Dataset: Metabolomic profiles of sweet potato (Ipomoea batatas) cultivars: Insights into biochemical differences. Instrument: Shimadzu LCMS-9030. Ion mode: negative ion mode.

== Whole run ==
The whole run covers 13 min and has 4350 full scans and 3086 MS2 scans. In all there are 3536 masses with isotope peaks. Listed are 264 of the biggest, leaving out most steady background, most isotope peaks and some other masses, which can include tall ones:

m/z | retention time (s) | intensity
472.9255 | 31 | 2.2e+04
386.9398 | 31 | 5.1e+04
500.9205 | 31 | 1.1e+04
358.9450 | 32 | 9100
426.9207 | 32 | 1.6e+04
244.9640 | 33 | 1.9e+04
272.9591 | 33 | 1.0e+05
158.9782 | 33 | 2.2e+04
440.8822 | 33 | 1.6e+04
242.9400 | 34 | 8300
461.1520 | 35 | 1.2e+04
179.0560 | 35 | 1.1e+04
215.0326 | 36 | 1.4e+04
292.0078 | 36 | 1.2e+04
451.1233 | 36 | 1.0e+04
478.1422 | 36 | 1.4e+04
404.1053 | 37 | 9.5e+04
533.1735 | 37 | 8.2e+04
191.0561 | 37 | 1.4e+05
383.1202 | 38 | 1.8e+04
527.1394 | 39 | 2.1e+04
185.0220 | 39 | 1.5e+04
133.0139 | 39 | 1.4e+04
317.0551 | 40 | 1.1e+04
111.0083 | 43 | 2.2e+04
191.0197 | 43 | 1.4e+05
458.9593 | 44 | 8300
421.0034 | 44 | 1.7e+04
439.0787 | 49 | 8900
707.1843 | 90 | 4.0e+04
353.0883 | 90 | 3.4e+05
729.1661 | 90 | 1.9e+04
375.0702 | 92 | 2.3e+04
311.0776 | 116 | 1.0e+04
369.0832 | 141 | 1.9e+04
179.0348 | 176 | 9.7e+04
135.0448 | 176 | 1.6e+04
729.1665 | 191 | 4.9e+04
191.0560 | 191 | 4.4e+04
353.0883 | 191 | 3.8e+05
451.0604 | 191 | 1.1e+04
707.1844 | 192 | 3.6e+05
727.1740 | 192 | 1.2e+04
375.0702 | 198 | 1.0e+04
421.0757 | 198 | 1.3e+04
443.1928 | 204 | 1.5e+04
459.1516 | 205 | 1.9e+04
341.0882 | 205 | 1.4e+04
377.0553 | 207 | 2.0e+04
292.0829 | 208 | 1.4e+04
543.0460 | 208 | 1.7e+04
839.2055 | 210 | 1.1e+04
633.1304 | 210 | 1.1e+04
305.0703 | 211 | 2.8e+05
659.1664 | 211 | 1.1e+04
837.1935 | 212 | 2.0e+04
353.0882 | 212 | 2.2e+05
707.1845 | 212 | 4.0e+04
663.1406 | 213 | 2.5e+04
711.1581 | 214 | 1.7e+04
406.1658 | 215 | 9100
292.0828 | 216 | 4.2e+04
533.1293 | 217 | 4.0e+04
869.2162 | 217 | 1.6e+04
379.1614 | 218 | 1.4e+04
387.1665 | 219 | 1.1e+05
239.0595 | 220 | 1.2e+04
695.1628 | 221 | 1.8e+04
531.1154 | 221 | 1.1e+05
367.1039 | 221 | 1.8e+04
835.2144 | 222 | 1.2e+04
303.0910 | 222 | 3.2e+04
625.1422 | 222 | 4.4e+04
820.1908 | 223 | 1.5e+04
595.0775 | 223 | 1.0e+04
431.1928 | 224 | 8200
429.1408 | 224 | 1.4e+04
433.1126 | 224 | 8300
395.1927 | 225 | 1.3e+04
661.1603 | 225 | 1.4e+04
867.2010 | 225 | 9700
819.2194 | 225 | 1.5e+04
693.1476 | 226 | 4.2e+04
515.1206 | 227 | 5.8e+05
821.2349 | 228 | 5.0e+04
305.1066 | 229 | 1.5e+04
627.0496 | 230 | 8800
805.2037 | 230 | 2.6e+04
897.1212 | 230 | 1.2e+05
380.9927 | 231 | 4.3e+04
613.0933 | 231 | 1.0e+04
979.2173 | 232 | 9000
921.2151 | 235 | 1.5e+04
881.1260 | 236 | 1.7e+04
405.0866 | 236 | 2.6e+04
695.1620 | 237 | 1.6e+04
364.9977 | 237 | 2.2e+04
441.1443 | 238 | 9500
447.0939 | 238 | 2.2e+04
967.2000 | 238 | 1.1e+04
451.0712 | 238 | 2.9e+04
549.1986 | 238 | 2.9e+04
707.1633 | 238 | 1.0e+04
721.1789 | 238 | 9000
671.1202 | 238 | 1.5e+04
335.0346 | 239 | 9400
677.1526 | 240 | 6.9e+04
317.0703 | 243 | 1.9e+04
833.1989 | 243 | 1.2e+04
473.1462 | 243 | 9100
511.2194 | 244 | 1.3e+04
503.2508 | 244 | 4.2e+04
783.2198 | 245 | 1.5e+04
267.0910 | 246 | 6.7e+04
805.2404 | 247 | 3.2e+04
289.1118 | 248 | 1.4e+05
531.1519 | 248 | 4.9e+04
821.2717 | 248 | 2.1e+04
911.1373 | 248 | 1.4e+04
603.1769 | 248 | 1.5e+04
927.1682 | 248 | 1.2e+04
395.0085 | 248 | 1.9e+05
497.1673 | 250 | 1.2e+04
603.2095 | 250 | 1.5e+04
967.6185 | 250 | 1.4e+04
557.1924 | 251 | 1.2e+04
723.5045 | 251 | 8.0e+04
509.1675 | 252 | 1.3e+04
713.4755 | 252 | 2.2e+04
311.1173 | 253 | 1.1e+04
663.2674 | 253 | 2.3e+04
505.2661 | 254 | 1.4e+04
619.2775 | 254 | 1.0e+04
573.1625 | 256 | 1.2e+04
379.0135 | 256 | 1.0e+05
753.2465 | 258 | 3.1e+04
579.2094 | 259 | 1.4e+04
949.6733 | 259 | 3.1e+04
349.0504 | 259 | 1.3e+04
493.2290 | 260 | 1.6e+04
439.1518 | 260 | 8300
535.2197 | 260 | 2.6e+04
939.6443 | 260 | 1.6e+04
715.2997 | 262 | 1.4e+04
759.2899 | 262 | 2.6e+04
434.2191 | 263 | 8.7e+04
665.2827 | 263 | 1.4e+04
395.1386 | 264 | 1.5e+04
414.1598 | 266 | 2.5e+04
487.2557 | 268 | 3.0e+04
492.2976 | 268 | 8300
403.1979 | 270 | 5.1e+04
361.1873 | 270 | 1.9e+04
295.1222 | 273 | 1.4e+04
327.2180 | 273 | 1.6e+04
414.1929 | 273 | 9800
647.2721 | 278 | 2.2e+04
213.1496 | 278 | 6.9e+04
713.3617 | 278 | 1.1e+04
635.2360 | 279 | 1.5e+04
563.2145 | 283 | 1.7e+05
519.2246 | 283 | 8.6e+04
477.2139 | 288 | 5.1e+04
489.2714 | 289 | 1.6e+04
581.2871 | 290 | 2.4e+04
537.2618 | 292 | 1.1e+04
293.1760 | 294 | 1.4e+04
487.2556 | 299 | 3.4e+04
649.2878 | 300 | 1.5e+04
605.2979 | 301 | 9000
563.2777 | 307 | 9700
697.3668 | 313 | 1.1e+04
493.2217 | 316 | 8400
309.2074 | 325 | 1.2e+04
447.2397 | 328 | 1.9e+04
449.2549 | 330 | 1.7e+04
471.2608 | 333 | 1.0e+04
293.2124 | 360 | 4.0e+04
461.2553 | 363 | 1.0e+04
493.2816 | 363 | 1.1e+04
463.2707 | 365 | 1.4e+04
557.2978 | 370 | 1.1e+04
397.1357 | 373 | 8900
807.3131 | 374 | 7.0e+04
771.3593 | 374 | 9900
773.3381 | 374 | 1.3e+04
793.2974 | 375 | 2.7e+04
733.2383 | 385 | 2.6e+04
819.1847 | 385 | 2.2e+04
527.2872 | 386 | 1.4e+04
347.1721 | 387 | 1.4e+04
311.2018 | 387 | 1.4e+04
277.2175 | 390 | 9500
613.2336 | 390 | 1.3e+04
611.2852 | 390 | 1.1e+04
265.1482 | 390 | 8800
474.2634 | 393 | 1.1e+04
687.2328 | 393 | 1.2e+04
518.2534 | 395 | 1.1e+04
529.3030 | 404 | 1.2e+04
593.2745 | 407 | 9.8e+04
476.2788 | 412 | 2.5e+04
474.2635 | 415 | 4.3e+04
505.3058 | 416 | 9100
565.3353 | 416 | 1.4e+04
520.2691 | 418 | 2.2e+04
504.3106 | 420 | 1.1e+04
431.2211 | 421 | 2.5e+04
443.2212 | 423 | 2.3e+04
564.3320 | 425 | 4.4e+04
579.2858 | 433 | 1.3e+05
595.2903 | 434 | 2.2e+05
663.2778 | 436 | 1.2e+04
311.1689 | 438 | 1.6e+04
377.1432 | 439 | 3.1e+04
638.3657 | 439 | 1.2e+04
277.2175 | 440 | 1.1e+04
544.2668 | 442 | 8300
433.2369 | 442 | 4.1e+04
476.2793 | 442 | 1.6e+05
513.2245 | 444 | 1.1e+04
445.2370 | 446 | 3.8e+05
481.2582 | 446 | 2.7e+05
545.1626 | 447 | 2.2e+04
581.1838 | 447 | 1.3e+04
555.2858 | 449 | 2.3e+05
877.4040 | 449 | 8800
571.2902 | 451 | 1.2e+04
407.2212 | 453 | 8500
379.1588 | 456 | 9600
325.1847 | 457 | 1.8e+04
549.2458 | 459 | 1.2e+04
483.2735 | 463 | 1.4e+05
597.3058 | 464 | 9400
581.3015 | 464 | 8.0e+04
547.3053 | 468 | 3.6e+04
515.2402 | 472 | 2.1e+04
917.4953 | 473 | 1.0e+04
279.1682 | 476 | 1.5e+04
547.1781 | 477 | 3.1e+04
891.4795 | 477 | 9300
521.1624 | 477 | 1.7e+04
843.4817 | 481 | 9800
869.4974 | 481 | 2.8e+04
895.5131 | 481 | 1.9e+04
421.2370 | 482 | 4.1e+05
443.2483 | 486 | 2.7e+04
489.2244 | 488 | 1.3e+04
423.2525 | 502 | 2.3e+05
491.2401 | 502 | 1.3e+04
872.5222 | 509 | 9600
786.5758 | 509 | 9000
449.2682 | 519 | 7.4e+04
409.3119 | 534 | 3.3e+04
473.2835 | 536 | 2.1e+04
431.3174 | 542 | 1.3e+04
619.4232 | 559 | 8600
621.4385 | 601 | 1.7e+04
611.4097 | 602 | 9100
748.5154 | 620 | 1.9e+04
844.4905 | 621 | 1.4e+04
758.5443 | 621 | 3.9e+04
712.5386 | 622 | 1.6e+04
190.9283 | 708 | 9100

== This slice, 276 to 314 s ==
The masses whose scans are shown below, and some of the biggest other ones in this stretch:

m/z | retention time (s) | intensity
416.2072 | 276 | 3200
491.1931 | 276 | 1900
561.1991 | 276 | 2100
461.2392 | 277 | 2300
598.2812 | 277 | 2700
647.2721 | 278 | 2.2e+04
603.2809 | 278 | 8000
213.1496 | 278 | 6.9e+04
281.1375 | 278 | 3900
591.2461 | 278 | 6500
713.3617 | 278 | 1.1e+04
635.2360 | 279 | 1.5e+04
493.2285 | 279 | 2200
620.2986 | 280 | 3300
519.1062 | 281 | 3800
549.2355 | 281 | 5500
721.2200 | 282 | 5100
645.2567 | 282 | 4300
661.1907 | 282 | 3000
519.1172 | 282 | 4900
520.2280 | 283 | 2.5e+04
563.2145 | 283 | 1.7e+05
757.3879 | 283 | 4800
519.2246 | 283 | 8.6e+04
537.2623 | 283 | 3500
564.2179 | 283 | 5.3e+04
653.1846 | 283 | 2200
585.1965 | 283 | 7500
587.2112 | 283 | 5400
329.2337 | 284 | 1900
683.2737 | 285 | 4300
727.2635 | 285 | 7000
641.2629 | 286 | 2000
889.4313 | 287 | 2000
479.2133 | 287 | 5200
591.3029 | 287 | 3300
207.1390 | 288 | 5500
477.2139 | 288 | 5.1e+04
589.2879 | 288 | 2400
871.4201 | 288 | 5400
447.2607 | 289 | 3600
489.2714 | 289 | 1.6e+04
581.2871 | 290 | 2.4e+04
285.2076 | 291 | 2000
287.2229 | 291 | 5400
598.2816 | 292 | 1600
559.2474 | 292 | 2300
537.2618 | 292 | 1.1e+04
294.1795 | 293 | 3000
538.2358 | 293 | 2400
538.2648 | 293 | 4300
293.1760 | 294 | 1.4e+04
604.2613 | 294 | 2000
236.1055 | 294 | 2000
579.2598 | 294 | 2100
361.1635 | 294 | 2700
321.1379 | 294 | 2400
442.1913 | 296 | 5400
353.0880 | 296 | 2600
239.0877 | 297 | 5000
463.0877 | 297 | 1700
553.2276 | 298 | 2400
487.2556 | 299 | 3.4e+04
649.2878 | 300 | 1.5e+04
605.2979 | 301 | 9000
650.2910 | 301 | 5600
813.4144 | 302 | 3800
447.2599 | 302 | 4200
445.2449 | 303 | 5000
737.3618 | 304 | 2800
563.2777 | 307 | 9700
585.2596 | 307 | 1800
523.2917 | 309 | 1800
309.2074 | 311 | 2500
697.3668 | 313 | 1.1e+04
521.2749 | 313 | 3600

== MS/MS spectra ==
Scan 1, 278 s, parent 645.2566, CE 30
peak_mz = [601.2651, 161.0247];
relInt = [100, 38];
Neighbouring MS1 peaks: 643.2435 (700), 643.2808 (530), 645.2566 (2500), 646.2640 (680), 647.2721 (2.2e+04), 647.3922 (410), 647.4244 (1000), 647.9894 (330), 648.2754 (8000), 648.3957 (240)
Ion formula probably C33H41O13-. (p = 0.67).
Fragment ions:
161.0247 C9H5O3-
601.2651 C32H41O11-

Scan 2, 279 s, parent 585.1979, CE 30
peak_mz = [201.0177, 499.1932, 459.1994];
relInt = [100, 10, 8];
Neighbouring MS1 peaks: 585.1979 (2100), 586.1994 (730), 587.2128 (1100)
The ion is C28H34NaO12-. This ion alone may not settle the call.

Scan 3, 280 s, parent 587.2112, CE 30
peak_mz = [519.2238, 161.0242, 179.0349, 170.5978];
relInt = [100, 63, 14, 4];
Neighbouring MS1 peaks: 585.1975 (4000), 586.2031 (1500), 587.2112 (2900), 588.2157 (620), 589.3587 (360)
Ion formula probably C28H36NaO12-. This ion alone may not settle the call. (p = 0.71).
Fragment ions:
161.0242 C9H5O3-
179.0349 C9H7O4-
519.2238 C27H35O10-

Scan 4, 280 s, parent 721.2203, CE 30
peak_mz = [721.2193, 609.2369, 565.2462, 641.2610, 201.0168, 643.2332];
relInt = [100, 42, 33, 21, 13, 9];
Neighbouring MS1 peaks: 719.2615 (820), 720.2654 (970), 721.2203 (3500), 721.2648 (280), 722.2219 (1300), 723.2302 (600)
Losses from the precursor: SO3 to 641.2610. Tentative formulas, best first: C34H43O13P2-, score 0.45.

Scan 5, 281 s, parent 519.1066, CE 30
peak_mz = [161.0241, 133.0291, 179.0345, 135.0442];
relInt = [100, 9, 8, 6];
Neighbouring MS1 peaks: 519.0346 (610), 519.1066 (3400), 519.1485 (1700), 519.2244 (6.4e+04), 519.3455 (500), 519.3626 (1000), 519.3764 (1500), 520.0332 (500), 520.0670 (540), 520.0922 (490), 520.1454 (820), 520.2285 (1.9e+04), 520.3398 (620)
Tentative formulas, best first: C26H19N2O10-, score 0.11. The spectrum may be mixed.

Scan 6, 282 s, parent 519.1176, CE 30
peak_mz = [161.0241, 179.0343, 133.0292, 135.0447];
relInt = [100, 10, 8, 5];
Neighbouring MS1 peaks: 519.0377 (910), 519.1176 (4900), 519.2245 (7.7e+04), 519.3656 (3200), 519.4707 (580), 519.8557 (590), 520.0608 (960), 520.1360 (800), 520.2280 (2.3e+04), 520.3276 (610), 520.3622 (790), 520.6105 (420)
Ion formula probably C24H23O13-. A better scan would help confirm this. (p = 0.85) The spectrum may be mixed.
Fragment ions:
133.0292 C8H5O2-
135.0447 C8H7O2-
161.0241 C9H5O3-
179.0343 C9H7O4-

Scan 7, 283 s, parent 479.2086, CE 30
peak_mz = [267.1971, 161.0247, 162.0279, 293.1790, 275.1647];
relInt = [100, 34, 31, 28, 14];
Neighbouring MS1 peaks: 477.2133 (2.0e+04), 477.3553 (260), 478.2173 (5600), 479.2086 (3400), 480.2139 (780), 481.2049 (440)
No confident match or formula.

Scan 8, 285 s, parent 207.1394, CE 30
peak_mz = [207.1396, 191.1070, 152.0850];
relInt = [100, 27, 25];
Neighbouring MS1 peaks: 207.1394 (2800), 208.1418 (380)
Ion formula probably C13H19O2-. (p = 0.82).
Fragment ions:
152.0850 C9H12O2-•
191.1070 C12H15O2-
207.1396 precursor
Structure candidates for C13H20O2 [M-H]-, most likely first:
CC(C)=CCC1=C(O)CC(C)(C)CC1=O (in silico) (0.04)
2,2,7,7-tetramethyl-3,4,6,8-tetrahydrochromen-5-one, CC1(C)CC(=O)C2=C(C1)OC(C)(C)CC2 (0.03)
5,5-dimethyl-4-(3-methylbut-2-enyl)cyclohexane-1,3-dione, CC(C)=CCC1C(=O)CC(=O)CC1(C)C (0.03)
not listed (0.90)

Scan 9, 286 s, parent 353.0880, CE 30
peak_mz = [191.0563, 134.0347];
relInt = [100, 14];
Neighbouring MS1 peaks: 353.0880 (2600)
[M-H]- of C16H18O9; probably Chlorogenic Acid, O=C(C=Cc1ccc(O)c(O)c1)OC1CC(O)(C(=O)O)CC(O)C1O or a near isomer. (p = 0.77).
Fragment ions:
191.0563 C7H11O6-

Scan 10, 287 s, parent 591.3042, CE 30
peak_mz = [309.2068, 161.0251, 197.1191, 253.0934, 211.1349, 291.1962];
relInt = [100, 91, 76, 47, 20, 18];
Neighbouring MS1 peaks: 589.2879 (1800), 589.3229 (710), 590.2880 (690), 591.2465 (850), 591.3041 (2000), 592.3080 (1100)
Ion formula probably C28H47O13-. A better scan would help confirm this. (p = 0.80).
Fragment ions:
161.0251 C9H5O3-
253.0934 C9H17O8-
291.1962 C18H27O3-
309.2068 C18H29O4-

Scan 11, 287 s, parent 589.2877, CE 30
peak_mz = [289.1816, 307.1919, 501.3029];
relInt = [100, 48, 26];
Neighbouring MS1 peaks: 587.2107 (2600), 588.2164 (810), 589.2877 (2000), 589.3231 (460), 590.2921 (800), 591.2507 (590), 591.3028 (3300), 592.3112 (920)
Ion formula probably C28H45O13-. (p = 0.81).
Fragment ions:
289.1816 C18H25O3-
307.1919 C18H27O4-

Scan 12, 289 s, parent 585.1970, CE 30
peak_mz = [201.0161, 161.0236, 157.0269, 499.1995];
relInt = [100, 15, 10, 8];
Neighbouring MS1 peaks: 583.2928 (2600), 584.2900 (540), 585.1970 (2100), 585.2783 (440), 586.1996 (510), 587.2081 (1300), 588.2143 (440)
Ion formula probably C28H34NaO12-. This ion alone may not settle the call. (p = 0.71).
Fragment ions:
157.0269 C8H6NaO2-
161.0236 C9H5O3-
201.0161 C9H6NaO4-

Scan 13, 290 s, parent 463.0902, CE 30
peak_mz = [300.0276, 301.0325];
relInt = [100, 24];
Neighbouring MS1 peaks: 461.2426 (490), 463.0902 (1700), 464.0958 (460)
[M-H]- of C21H20O12; probably Hyperoside, O=c1c(OC2OC(CO)C(O)C(O)C2O)c(-c2ccc(O)c(O)c2)oc2cc(O)cc(O)c12 or a near isomer. (p = 0.75). Class: Flavonoids. A better scan would help confirm this.
Fragment ions:
300.0276 C15H8O7-•
Structure candidates for C21H20O12 [M-H]-, most likely first:
Hyperoside, O=c1c(OC2OC(CO)C(O)C(O)C2O)c(-c2ccc(O)c(O)c2)oc2cc(O)cc(O)c12 (0.29)
Isoquercitroside, O=c1c(OC2OC(C(O)CO)C(O)C2O)c(-c2ccc(O)c(O)c2)oc2cc(O)cc(O)c12 (0.08)
not listed (0.63)

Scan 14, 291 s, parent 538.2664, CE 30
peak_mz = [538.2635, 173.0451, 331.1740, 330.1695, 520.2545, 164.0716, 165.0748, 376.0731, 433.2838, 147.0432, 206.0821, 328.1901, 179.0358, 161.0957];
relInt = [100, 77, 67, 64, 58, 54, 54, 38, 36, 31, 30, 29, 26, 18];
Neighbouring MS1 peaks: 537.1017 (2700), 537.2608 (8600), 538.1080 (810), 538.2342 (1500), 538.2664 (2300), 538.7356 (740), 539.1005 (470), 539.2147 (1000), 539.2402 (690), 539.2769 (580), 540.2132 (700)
Ion formula probably C30H37N2O7-. The selected precursor is its M+1 isotope peak.

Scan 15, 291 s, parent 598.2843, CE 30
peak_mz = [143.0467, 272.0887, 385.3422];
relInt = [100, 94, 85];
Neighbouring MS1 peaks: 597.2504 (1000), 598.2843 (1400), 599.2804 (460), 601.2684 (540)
Ion formula probably C28H44N3O9S-. (p = 0.72). Class: Carboxylic acids and derivatives. A better scan would help confirm this.
Fragment ions:
143.0467 C5H7N2O3-
272.0887 C10H14N3O6-

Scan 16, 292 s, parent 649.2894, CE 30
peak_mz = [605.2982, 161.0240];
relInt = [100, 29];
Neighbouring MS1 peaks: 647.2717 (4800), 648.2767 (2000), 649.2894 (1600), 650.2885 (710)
Ion C33H45O13-, likely [M-H]- of C33H46O13; structure open. (p = 0.99).
Fragment ions:
161.0240 C9H5O3-
605.2982 C32H45O11-

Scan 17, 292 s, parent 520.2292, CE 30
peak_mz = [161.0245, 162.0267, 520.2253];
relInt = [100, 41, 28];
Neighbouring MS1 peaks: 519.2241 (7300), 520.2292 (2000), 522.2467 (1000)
Ion formula probably C27H35O10-. The selected precursor is its M+1 isotope peak. (p = 0.71)

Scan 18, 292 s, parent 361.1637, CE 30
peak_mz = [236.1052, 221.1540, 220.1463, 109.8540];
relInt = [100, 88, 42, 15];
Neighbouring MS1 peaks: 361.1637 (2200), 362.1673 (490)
Tentatively CC(C)(C)C1=CC(O)(CCC(=O)O)C=C(C(C)(C)C)C1=O (C17H26O4, [M-H+HCOONa]-). This ion alone may not settle the call. (p = 0.60).
Fragment ions:
220.1463 C14H20O2-•
221.1540 C14H21O2-
236.1052 C13H16O4-•

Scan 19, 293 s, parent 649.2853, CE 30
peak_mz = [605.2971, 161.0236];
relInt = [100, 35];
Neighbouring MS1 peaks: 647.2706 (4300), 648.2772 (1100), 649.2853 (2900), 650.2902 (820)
The ion is C33H45O13-. (p = 0.99).
Fragment ions:
161.0236 C9H5O3-
605.2971 C32H45O11-

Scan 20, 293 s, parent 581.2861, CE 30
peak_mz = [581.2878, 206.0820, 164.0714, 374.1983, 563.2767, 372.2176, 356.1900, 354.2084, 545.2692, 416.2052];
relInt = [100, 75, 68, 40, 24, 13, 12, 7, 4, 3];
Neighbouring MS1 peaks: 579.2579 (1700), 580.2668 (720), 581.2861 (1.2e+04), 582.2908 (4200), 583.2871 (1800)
Tentative formulas, best first: C32H41N2O8-, score 0.19.

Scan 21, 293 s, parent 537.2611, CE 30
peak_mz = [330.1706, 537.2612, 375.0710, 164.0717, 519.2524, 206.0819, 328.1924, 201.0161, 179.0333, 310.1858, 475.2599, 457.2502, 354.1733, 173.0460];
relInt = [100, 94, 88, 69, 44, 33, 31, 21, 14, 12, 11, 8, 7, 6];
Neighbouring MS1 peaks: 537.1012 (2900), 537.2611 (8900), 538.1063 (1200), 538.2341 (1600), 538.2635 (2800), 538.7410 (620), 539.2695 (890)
Ion C30H37N2O7-, likely [M-H]- of C30H38N2O7; structure open. (p = 0.78).
Fragment ions:
164.0717 C9H10NO2-
173.0460 C7H9O5-
206.0819 C11H12NO3-
310.1858 C13H28NO7-
328.1924 C20H26NO3-
330.1706 C19H24NO4-
457.2502 C29H33N2O3-
475.2599 C29H35N2O4-
537.2612 precursor

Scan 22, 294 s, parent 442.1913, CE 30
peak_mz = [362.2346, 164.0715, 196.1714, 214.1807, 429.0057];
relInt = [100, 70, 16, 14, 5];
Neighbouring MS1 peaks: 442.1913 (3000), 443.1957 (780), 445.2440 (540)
Ion C21H32NO7S-, likely [M-H]- of C21H33NO7S; structure open. (p = 0.84). Class: Carboxylic acids and derivatives.
Fragment ions:
164.0715 C9H10NO2-
196.1714 C12H22NO-
214.1807 C12H24NO2-
362.2346 C21H32NO4-
Structure candidates for C21H33NO7S [M-H]-, most likely first:
O=C(CCCCCCCCCCCOS(=O)(=O)O)NC(Cc1ccccc1)C(=O)O (in silico) (0.21)
not listed (0.79)

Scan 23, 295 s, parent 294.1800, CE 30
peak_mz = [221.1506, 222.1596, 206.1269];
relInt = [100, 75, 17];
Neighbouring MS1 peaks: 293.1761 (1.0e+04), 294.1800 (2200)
Ion formula probably C17H25O4-. The selected precursor is its M+1 isotope peak.

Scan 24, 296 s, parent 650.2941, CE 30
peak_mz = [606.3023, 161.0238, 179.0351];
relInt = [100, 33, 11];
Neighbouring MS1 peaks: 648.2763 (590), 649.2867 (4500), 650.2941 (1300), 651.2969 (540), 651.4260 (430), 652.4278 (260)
Ion formula probably C33H45O13-. The selected precursor is its M+1 isotope peak.

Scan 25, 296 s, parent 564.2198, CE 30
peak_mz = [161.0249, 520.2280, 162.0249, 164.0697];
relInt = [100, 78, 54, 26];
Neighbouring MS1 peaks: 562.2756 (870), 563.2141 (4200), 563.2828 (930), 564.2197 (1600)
Ion formula probably C28H35O12-. The selected precursor is its M+1 isotope peak.

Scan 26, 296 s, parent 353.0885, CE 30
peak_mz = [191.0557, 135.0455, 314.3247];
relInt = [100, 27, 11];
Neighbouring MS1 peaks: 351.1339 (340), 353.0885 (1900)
[M-H]- of C16H18O9; probably Chlorogenic Acid, O=C(C=Cc1ccc(O)c(O)c1)OC1CC(O)(C(=O)O)CC(O)C1O or a near isomer. (p = 0.84). Class: Cinnamic acids and derivatives.
Fragment ions:
135.0455 C8H7O2-
191.0557 C7H11O6-
Structure candidates for C16H18O9 [M-H]-, most likely first:
Chlorogenic Acid, O=C(C=Cc1ccc(O)c(O)c1)OC1CC(O)(C(=O)O)CC(O)C1O (0.48)
1-Caffeoylquinic acid, O=C(C=Cc1ccc(O)c(O)c1)OC1(C(=O)O)CC(O)C(O)C(O)C1 (0.08)
O=C(C=Cc1ccc(O)c(O)c1)OC1CC(O)CC(O)(C(=O)O)C1O (0.05)
not listed (0.39)

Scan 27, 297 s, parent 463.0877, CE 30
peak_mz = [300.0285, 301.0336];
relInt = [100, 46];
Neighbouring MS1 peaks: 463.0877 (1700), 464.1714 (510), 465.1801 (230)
[M-H]- of C21H20O12; probably Hyperoside, O=c1c(OC2OC(CO)C(O)C(O)C2O)c(-c2ccc(O)c(O)c2)oc2cc(O)cc(O)c12 or a near isomer. (p = 0.81). Class: Flavonoids.
Fragment ions:
300.0285 C15H8O7-•
Structure candidates for C21H20O12 [M-H]-, most likely first:
Hyperoside, O=c1c(OC2OC(CO)C(O)C(O)C2O)c(-c2ccc(O)c(O)c2)oc2cc(O)cc(O)c12 (0.28)
Isoquercitroside, O=c1c(OC2OC(C(O)CO)C(O)C2O)c(-c2ccc(O)c(O)c2)oc2cc(O)cc(O)c12 (0.09)
not listed (0.63)

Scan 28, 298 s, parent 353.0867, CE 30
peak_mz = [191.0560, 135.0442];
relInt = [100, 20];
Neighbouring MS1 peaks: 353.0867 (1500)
Likely Chlorogenic Acid, O=C(C=Cc1ccc(O)c(O)c1)OC1CC(O)(C(=O)O)CC(O)C1O (C16H18O9, [M-H]-). (p = 0.78).
Fragment ions:
135.0442 C8H7O2- from *C=Cc1ccc(O)c(O)c1
191.0560 C7H11O6- quinate
Structure candidates for C16H18O9 [M-H]-, most likely first:
Chlorogenic Acid, O=C(C=Cc1ccc(O)c(O)c1)OC1CC(O)(C(=O)O)CC(O)C1O (0.78)
Cryptochlorogenic acid, O=C(C=Cc1ccc(O)c(O)c1)OC1C(O)CC(O)(C(=O)O)CC1O (0.07)
1-Caffeoylquinic acid, O=C(C=Cc1ccc(O)c(O)c1)OC1(C(=O)O)CC(O)C(O)C(O)C1 (0.04)
not listed (0.11)

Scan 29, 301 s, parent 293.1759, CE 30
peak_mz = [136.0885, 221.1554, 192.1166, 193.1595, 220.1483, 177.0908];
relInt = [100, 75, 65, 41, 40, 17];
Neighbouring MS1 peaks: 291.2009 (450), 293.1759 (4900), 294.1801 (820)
Appears at about the same time as scan 18, and the two masses fit one molecule, C17H26O4, as [M-H+HCOONa]- there and [M-H]- here. Tentatively CC(C)(C)C1=CC(O)(CCC(=O)O)C=C(C(C)(C)C)C1=O (C17H26O4, [M-H]-). (p = 0.62). Class: Prenol lipids.
Fragment ions:
136.0885 C9H12O-•
177.0908 C11H13O2-
193.1595 C13H21O-
221.1554 C14H21O2-
Structure candidates for C17H26O4 [M-H]-, most likely first:
CC(C)(C)C1=CC(O)(CCC(=O)O)C=C(C(C)(C)C)C1=O (0.62)
2-(3,5-ditert-butyl-4-hydroxyphenoxy)propanoic acid, CC(Oc1cc(C(C)(C)C)c(O)c(C(C)(C)C)c1)C(=O)O (0.07)
not listed (0.31)

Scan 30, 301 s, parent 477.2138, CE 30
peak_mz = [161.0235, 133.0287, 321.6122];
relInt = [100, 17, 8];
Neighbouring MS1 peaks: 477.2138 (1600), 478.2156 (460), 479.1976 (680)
Ion C25H33O9-, likely [M-H]- of C25H34O9; structure open. (p = 0.99).
Fragment ions:
133.0287 C8H5O2-
161.0235 C9H5O3-

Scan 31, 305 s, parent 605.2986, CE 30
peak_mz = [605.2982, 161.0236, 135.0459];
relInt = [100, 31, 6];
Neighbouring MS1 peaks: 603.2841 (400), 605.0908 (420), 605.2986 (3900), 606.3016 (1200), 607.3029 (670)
This mass peaks at the same time as that of scan 16, which has this ion among its fragments, so it may be a piece formed before the scan. Going by this scan only: Ion formula probably C32H45O11-. (p = 0.76).
Fragment ions:
161.0236 C9H5O3-
605.2982 precursor

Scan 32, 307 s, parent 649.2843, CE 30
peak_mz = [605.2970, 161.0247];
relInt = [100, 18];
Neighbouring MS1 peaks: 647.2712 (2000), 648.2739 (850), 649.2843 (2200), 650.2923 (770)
The ion is C33H45O13-. (p = 0.99).
Fragment ions:
161.0247 C9H5O3-
605.2970 C32H45O11-

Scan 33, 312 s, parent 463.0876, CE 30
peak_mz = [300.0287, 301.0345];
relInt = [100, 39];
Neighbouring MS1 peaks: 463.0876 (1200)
Ion formula probably C21H19O12-. A better scan would help confirm this.

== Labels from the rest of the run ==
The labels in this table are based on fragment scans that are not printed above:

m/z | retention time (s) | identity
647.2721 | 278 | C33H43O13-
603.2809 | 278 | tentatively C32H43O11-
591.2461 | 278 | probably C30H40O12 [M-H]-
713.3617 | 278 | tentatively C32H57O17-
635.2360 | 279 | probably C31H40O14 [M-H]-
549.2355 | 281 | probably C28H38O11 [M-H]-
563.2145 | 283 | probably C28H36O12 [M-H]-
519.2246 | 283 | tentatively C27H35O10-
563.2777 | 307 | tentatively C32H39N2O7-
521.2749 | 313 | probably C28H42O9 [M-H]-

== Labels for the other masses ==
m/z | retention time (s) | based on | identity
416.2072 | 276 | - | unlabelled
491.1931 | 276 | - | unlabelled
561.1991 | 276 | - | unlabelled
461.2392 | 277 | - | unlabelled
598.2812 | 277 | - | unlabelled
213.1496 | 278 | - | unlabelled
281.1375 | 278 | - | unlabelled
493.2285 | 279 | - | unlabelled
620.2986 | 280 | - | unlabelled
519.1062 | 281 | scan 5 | unlabelled
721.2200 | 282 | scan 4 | unlabelled
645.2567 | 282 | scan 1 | tentatively C33H41O13-
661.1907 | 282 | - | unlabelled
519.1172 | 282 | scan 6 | tentatively C24H23O13- (the spectrum may be mixed)
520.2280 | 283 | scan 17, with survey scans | probably an isotope peak of 519.2246
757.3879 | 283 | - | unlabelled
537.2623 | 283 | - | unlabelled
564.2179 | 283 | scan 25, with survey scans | probably an isotope peak of 563.2145
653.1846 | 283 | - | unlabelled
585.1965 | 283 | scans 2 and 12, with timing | probably [M+Na-2H]- of the molecule that gives 563.2145 (C28H36O12)
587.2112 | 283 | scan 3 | tentatively C28H36NaO12-
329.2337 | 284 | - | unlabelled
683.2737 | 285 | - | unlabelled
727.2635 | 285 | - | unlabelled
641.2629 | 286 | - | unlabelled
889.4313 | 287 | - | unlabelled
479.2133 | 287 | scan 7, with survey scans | probably an isotope peak of 477.2139
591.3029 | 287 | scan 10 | tentatively C28H47O13-
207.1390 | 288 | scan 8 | tentatively C13H19O2-
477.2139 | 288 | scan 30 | probably C25H34O9 [M-H]-
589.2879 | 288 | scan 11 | tentatively C28H45O13-
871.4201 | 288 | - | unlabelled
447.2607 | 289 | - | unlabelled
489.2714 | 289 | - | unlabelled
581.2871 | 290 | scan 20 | unlabelled
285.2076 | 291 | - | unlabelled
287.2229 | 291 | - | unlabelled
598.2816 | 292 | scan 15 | tentatively C28H44N3O9S-
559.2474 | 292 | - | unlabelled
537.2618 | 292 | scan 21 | probably C30H38N2O7 [M-H]-
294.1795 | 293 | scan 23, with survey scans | probably an isotope peak of 293.1760
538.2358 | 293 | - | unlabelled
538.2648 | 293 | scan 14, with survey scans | probably an isotope peak of 537.2618
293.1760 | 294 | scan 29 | tentatively CC(C)(C)C1=CC(O)(CCC(=O)O)C=C(C(C)(C)C)C1=O, C17H26O4 [M-H]-, usually a lab contaminant
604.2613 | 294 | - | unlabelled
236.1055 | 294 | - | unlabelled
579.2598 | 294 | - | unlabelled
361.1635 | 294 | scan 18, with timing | probably [M-H+HCOONa]- of the molecule that gives 293.1760 (tentatively CC(C)(C)C1=CC(O)(CCC(=O)O)C=C(C(C)(C)C)C1=O), usually a lab contaminant
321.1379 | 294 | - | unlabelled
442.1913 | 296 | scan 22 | probably C21H33NO7S [M-H]-
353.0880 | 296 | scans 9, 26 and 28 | likely Chlorogenic Acid or an isomer, C16H18O9 [M-H]-
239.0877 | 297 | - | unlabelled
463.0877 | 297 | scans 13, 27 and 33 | likely Hyperoside or an isomer, C21H20O12 [M-H]-
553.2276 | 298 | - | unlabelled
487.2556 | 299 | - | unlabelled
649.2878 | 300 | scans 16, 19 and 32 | probably C33H46O13 [M-H]-
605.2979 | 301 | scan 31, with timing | C32H45O11-, probably an in-source fragment of the molecule that gives 649.2878 (C33H46O13)
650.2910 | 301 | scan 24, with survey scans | probably an isotope peak of 649.2878
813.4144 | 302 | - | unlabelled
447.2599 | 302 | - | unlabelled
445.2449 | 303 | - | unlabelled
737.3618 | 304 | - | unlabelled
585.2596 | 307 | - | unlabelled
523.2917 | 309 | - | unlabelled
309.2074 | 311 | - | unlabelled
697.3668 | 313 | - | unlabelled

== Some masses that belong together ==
- At 283 s, 2 masses probably come from one molecule, C28H36O12: 563.2145 [M-H]- and 585.1965 [M+Na-2H]-.
- At 294 s, 2 masses probably come from one molecule, tentatively CC(C)(C)C1=CC(O)(CCC(=O)O)C=C(C(C)(C)C)C1=O (C17H26O4), usually a lab contaminant: 293.1760 [M-H]- and 361.1635 [M-H+HCOONa]-.
- At 300 s, 2 masses probably come from one molecule, C33H46O13: 649.2878 [M-H]- and 605.2979 fragment.